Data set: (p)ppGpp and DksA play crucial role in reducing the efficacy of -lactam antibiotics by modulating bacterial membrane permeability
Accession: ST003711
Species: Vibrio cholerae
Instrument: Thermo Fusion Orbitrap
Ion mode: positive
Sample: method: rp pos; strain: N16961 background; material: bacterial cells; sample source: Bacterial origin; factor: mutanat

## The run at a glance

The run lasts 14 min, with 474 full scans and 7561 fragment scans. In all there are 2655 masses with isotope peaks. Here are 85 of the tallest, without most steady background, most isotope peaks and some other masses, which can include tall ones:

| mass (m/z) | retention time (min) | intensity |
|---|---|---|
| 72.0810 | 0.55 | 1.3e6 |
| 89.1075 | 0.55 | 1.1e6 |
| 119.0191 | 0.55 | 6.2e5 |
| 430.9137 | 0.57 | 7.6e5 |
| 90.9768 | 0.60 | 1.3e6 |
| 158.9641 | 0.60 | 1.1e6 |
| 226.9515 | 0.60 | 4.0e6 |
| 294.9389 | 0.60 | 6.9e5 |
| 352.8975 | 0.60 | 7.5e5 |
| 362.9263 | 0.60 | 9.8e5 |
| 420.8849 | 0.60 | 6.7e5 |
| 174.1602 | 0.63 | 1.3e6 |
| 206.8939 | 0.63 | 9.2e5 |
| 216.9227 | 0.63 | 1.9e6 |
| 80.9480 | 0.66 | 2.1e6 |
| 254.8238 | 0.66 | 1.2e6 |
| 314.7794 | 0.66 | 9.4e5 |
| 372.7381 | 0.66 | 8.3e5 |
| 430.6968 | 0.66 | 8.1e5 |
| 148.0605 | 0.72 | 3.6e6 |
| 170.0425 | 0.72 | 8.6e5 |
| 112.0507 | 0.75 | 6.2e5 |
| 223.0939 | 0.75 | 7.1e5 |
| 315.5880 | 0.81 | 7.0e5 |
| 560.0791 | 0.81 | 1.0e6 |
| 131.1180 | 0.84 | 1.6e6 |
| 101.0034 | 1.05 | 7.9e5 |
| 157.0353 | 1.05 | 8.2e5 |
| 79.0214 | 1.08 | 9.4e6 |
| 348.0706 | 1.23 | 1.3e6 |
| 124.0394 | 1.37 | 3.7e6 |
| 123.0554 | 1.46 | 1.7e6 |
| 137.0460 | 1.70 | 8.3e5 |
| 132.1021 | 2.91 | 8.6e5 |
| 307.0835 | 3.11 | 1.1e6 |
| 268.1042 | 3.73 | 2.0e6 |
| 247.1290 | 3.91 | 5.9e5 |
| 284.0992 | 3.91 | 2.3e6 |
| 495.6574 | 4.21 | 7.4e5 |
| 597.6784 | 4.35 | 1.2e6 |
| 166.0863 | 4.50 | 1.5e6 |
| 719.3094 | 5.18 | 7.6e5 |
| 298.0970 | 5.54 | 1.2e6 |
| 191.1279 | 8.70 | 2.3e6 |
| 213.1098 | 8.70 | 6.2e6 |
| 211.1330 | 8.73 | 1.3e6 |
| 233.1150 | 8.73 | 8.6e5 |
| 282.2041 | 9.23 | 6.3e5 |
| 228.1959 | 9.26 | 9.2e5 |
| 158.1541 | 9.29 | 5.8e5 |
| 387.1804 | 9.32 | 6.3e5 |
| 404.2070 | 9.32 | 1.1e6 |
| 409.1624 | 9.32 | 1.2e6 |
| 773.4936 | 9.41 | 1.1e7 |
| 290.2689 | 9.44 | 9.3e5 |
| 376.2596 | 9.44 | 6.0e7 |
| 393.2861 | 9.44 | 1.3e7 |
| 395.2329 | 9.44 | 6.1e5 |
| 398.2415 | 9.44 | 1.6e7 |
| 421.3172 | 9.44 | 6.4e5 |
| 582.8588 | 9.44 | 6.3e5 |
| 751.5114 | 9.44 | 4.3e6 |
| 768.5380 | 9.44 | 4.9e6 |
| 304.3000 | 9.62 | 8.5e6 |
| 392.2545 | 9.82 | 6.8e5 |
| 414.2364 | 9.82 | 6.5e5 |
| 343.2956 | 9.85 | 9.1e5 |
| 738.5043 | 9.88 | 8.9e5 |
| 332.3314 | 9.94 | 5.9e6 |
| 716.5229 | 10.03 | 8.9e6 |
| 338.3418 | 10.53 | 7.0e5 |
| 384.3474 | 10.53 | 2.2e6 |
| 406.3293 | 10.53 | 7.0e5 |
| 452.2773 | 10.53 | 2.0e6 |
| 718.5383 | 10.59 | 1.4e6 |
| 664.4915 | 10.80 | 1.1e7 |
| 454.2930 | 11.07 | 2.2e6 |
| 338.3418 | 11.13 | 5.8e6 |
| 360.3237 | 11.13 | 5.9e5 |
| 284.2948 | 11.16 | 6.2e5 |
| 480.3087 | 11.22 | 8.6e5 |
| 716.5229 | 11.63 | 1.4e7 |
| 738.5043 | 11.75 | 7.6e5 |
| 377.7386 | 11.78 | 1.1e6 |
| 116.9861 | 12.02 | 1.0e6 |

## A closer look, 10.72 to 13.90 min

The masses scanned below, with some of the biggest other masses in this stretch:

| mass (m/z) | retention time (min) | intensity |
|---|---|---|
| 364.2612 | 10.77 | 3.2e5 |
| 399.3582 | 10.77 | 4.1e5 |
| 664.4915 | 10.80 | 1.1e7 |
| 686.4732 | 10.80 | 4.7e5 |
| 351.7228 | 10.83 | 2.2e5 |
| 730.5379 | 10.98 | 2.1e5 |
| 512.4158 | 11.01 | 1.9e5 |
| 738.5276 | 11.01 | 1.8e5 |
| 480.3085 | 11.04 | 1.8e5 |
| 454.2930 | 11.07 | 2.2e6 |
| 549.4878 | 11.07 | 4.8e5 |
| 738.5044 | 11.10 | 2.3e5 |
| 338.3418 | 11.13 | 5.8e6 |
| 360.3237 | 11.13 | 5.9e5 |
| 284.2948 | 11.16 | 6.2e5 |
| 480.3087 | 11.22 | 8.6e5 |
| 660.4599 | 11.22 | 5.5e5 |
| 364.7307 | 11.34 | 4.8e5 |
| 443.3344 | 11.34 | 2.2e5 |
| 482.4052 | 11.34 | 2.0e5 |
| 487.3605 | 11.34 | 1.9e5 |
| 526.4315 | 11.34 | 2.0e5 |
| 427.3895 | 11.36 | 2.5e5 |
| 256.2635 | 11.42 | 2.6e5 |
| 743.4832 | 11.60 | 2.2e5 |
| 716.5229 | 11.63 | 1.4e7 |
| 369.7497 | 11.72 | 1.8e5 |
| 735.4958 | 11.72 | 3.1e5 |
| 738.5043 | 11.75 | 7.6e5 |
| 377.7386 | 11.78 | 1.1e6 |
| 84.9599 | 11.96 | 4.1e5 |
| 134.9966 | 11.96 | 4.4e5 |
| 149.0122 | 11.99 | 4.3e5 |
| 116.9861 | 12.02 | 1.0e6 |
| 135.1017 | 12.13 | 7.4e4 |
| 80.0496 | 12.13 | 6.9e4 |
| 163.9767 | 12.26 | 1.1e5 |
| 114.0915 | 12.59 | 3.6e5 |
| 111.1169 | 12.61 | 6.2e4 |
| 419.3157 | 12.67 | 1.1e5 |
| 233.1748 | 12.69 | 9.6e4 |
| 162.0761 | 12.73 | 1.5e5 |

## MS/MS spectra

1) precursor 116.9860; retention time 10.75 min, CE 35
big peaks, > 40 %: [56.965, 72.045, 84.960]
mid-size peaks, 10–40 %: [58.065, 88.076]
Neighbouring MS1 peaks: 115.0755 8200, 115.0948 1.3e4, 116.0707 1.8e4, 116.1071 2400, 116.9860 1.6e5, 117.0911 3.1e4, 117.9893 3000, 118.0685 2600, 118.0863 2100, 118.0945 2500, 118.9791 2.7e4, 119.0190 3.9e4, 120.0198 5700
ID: Likely inorganic or metal-containing ion. (p = 0.80)

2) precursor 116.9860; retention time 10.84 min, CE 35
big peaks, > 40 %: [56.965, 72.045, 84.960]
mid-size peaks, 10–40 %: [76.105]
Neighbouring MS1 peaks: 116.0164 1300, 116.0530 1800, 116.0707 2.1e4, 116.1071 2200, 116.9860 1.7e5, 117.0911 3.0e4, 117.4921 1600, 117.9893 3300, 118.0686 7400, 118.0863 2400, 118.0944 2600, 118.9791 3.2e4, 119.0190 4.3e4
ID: Likely inorganic or metal-containing ion. This scan alone may not settle the call. (p = 0.78)

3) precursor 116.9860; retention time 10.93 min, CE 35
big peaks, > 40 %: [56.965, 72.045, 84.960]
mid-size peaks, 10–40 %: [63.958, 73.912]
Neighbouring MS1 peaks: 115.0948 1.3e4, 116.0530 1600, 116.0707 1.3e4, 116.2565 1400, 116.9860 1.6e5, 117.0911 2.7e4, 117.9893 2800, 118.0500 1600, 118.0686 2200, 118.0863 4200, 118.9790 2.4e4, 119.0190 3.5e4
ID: Likely inorganic or metal-containing ion. This scan alone may not settle the call. (p = 0.78)

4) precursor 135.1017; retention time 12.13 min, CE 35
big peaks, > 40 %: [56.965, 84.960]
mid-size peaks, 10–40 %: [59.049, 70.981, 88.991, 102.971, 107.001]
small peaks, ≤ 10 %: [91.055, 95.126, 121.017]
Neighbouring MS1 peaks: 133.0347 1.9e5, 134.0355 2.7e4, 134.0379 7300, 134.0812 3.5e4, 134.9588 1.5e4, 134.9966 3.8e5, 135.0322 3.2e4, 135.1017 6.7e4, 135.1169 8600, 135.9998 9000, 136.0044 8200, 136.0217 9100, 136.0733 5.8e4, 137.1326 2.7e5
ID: Ion formula probably C6H15O3+. Much of the strong signal is not assigned to this ion. The spectrum may be mixed.

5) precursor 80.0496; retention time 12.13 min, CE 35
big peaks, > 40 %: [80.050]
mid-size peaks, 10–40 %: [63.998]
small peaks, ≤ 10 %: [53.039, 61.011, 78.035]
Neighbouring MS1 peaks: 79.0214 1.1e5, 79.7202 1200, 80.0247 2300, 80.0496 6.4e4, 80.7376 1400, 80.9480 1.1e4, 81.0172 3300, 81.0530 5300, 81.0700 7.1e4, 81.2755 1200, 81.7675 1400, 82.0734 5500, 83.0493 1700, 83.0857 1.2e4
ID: Ion formula probably C5H6N+.

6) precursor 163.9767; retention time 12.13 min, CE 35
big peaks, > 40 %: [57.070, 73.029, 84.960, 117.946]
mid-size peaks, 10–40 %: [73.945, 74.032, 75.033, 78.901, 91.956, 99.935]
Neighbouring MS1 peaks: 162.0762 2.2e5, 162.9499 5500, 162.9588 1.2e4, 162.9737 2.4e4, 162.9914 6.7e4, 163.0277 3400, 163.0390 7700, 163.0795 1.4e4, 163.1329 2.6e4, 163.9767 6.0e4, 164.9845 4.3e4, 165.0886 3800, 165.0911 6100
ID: Likely inorganic or metal-containing ion. This scan alone may not settle the call. (p = 0.78)

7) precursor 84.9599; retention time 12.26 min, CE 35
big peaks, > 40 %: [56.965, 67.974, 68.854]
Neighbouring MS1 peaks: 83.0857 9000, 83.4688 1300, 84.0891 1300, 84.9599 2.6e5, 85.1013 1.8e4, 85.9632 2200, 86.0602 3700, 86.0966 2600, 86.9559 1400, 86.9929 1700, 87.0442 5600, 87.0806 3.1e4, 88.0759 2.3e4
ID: Likely inorganic or metal-containing ion. (p = 0.80)

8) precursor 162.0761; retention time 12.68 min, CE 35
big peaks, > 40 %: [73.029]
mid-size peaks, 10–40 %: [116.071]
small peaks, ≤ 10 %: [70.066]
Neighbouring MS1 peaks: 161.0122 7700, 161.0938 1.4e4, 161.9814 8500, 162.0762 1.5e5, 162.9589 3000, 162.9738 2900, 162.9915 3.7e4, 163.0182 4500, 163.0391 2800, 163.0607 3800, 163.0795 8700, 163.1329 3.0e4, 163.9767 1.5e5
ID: The ion is C6H12NO4+. (p = 0.99).
Peak assignments: 70.066 C4H8N+ | 73.029 C3H5O2+ | 116.071 C5H10NO2+

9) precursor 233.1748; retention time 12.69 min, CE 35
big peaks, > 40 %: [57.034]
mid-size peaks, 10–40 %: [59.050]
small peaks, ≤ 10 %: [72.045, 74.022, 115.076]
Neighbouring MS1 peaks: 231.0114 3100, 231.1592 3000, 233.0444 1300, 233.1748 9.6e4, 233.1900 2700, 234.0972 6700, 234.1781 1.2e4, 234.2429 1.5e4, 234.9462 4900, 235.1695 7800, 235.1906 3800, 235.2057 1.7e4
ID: The ion is C12H25O4+. (p = 0.98).
Possible structures (probability): C=CCOCC(C)OCC(C)OCC(C)O as [M+H]+, p=0.05 | Tetrapropylene glycol, CC(O)COC(C)COC(C)COC(C)CO as [M+H-H2O]+, p=0.05 | none of these, p=0.90
Peak assignments: 57.034 C3H5O+ | 59.050 C3H7O+ | 115.076 C6H11O2+

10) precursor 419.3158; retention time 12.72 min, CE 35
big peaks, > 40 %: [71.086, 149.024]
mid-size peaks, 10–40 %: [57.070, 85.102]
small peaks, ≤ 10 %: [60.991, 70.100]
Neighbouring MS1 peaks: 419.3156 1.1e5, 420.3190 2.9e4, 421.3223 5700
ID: Formula C26H42O4 ([M+H]+), rings plus double bonds: 6. No structure assigned.
Peak assignments: 57.070 C4H9+ | 71.086 C5H11+ | 85.102 C6H13+ | 149.024 C8H5O3+

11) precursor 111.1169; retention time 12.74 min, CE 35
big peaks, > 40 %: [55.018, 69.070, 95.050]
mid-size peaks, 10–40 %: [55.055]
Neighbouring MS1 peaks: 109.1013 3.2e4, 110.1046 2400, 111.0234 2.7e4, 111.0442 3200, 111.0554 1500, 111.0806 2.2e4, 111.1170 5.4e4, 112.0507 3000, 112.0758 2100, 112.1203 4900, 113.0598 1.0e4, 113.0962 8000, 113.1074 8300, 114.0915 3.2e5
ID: The ion is C8H15+. (p = 1.00).
Possible structures for C8H16O [M+H-H2O]+ (probability): 1-Octen-3-ol, C=CC(O)CCCCC, p=0.04 | 2-methylhept-3-en-2-ol, CCCC=CC(C)(C)O, p=0.04 | 2-Octen-4-ol, CC=CC(O)CCCC, p=0.04 | none of these, p=0.88
Peak assignments: 55.055 C4H7+ | 69.070 C5H9+

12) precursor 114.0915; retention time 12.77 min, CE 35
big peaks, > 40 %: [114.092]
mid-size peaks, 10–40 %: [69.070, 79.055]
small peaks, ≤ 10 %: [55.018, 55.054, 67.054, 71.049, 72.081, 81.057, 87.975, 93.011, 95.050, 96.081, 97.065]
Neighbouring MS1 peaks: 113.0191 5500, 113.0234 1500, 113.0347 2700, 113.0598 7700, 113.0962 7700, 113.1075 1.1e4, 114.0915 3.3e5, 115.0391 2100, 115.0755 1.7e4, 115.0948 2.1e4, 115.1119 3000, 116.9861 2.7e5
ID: The ion is C6H12NO+. (p = 1.00).
Peak assignments: 55.018 C3H3O+ | 55.054 C4H7+ | 67.054 C5H7+ | 69.070 C5H9+ | 71.049 C4H7O+ | 72.081 C4H10N+ | 79.055 C6H7+ | 96.081 C6H10N+ | 97.065 C6H9O+ | 114.092 C6H12NO+ precursor

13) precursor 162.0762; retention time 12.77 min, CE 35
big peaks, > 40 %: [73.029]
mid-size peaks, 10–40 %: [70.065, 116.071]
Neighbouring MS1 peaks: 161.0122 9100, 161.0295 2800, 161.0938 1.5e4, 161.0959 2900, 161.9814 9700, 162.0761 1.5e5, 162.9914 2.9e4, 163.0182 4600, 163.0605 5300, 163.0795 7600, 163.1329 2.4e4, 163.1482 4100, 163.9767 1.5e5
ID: The ion is C6H12NO4+. (p = 0.99).
Peak assignments: 70.065 C4H8N+ | 73.029 C3H5O2+ | 116.071 C5H10NO2+

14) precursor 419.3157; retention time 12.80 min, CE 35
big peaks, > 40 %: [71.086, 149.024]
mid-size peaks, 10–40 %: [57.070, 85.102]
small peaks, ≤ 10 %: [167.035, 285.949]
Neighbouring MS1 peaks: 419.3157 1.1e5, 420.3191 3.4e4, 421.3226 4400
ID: Level 4: C26H42O4 | [M+H]+.
Peak assignments: 57.070 C4H9+ | 71.086 C5H11+ | 85.102 C6H13+ | 149.024 C8H5O3+ | 167.035 C8H7O4+

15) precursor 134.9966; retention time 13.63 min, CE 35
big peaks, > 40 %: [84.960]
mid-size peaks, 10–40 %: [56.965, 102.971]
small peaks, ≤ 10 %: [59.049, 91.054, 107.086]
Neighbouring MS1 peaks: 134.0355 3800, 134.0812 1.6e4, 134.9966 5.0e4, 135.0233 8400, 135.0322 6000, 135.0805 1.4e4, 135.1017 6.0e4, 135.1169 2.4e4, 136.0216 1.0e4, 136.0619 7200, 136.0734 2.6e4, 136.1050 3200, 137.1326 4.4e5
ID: Probably not a sample metabolite as such: calcium adduct ion, CaC2H7O4+. (p = 0.88) The spectrum may be mixed.

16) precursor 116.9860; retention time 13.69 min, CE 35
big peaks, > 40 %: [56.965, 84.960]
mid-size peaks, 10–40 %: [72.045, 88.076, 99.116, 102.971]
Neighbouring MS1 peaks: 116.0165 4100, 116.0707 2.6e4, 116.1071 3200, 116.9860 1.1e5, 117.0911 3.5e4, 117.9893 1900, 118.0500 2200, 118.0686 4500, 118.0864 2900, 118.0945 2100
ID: Likely inorganic or metal-containing ion. This scan alone may not settle the call. (p = 0.78)

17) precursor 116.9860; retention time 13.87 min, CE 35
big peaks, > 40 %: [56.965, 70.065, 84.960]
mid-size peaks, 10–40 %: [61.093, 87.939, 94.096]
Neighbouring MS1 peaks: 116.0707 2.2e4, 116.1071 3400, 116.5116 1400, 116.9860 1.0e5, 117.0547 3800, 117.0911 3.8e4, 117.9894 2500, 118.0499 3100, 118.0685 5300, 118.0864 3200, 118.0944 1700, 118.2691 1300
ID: Likely inorganic or metal-containing ion. This scan alone may not settle the call. (p = 0.78)

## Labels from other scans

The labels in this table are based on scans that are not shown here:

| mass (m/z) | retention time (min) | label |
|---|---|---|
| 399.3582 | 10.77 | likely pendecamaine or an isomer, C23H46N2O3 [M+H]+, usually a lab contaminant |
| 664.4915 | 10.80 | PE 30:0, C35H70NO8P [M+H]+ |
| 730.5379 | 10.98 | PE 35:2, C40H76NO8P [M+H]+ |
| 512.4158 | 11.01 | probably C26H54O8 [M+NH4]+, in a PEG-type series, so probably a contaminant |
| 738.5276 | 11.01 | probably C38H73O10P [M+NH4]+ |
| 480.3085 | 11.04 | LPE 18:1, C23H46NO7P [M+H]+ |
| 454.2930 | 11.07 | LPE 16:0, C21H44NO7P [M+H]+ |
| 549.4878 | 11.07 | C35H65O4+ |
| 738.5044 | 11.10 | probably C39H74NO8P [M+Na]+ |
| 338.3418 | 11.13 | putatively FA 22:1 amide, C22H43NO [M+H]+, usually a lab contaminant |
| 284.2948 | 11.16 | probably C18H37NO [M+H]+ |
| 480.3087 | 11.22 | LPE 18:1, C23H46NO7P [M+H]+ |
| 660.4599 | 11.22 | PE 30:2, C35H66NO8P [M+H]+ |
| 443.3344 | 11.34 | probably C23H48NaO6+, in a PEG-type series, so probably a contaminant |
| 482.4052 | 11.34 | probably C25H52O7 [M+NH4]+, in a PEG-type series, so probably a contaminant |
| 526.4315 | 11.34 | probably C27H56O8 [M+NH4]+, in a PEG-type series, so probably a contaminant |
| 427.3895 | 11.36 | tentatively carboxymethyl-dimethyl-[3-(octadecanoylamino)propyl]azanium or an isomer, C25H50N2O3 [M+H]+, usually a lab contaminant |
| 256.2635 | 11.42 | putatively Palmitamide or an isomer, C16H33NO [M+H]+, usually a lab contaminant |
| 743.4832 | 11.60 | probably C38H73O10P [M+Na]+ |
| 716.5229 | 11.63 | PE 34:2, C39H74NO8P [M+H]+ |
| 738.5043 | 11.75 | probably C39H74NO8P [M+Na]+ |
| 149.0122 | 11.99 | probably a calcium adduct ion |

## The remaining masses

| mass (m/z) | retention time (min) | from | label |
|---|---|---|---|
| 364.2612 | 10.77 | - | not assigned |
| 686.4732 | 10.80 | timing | probably [M+Na]+ of the molecule that gives 664.4915 (PE 30:0) |
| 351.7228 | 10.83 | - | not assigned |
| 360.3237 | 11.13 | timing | probably [M+Na]+ of the molecule that gives 338.3418 (putatively FA 22:1 amide), usually a lab contaminant |
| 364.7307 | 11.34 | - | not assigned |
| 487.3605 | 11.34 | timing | probably [M+Na]+ of the molecule that gives 482.4052 (C25H52O7), in a PEG-type series, so probably a contaminant |
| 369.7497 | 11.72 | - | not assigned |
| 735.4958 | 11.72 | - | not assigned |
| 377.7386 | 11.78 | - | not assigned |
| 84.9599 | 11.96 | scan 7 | probably an inorganic or metal-containing ion |
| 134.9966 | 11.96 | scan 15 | probably a calcium adduct ion |
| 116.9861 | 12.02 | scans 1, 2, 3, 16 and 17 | probably an inorganic or metal-containing ion |
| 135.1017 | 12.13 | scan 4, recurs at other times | tentatively C6H15O3+ (the spectrum may be mixed) (perhaps background, or a peak's tail) |
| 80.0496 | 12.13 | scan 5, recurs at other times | tentatively C5H6N+ (perhaps background, or a peak's tail) |
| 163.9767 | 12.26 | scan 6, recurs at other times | probably an inorganic or metal-containing ion (perhaps background, or a peak's tail) |
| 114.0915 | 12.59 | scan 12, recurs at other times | C6H12NO+ (perhaps background, or a peak's tail) |
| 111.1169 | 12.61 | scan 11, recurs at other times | C8H15+ (perhaps background, or a peak's tail) |
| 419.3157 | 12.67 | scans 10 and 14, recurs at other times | probably C26H42O4 [M+H]+ (perhaps background, or a peak's tail) |
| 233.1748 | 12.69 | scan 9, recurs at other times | C12H25O4+ (perhaps background, or a peak's tail) |
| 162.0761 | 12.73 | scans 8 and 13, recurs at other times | C6H12NO4+ (perhaps background, or a peak's tail) |

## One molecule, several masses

- At 10.80 min, 2 masses probably come from one molecule, PE 30:0 (C35H70NO8P): 664.4915 [M+H]+ and 686.4732 [M+Na]+.
- At 11.13 min, 2 masses probably come from one molecule, putatively FA 22:1 amide (C22H43NO), usually a lab contaminant: 338.3418 [M+H]+ and 360.3237 [M+Na]+.
- At 11.34 min, 2 masses probably come from one molecule, C25H52O7, in a PEG-type series, so probably a contaminant: 482.4052 [M+NH4]+ and 487.3605 [M+Na]+.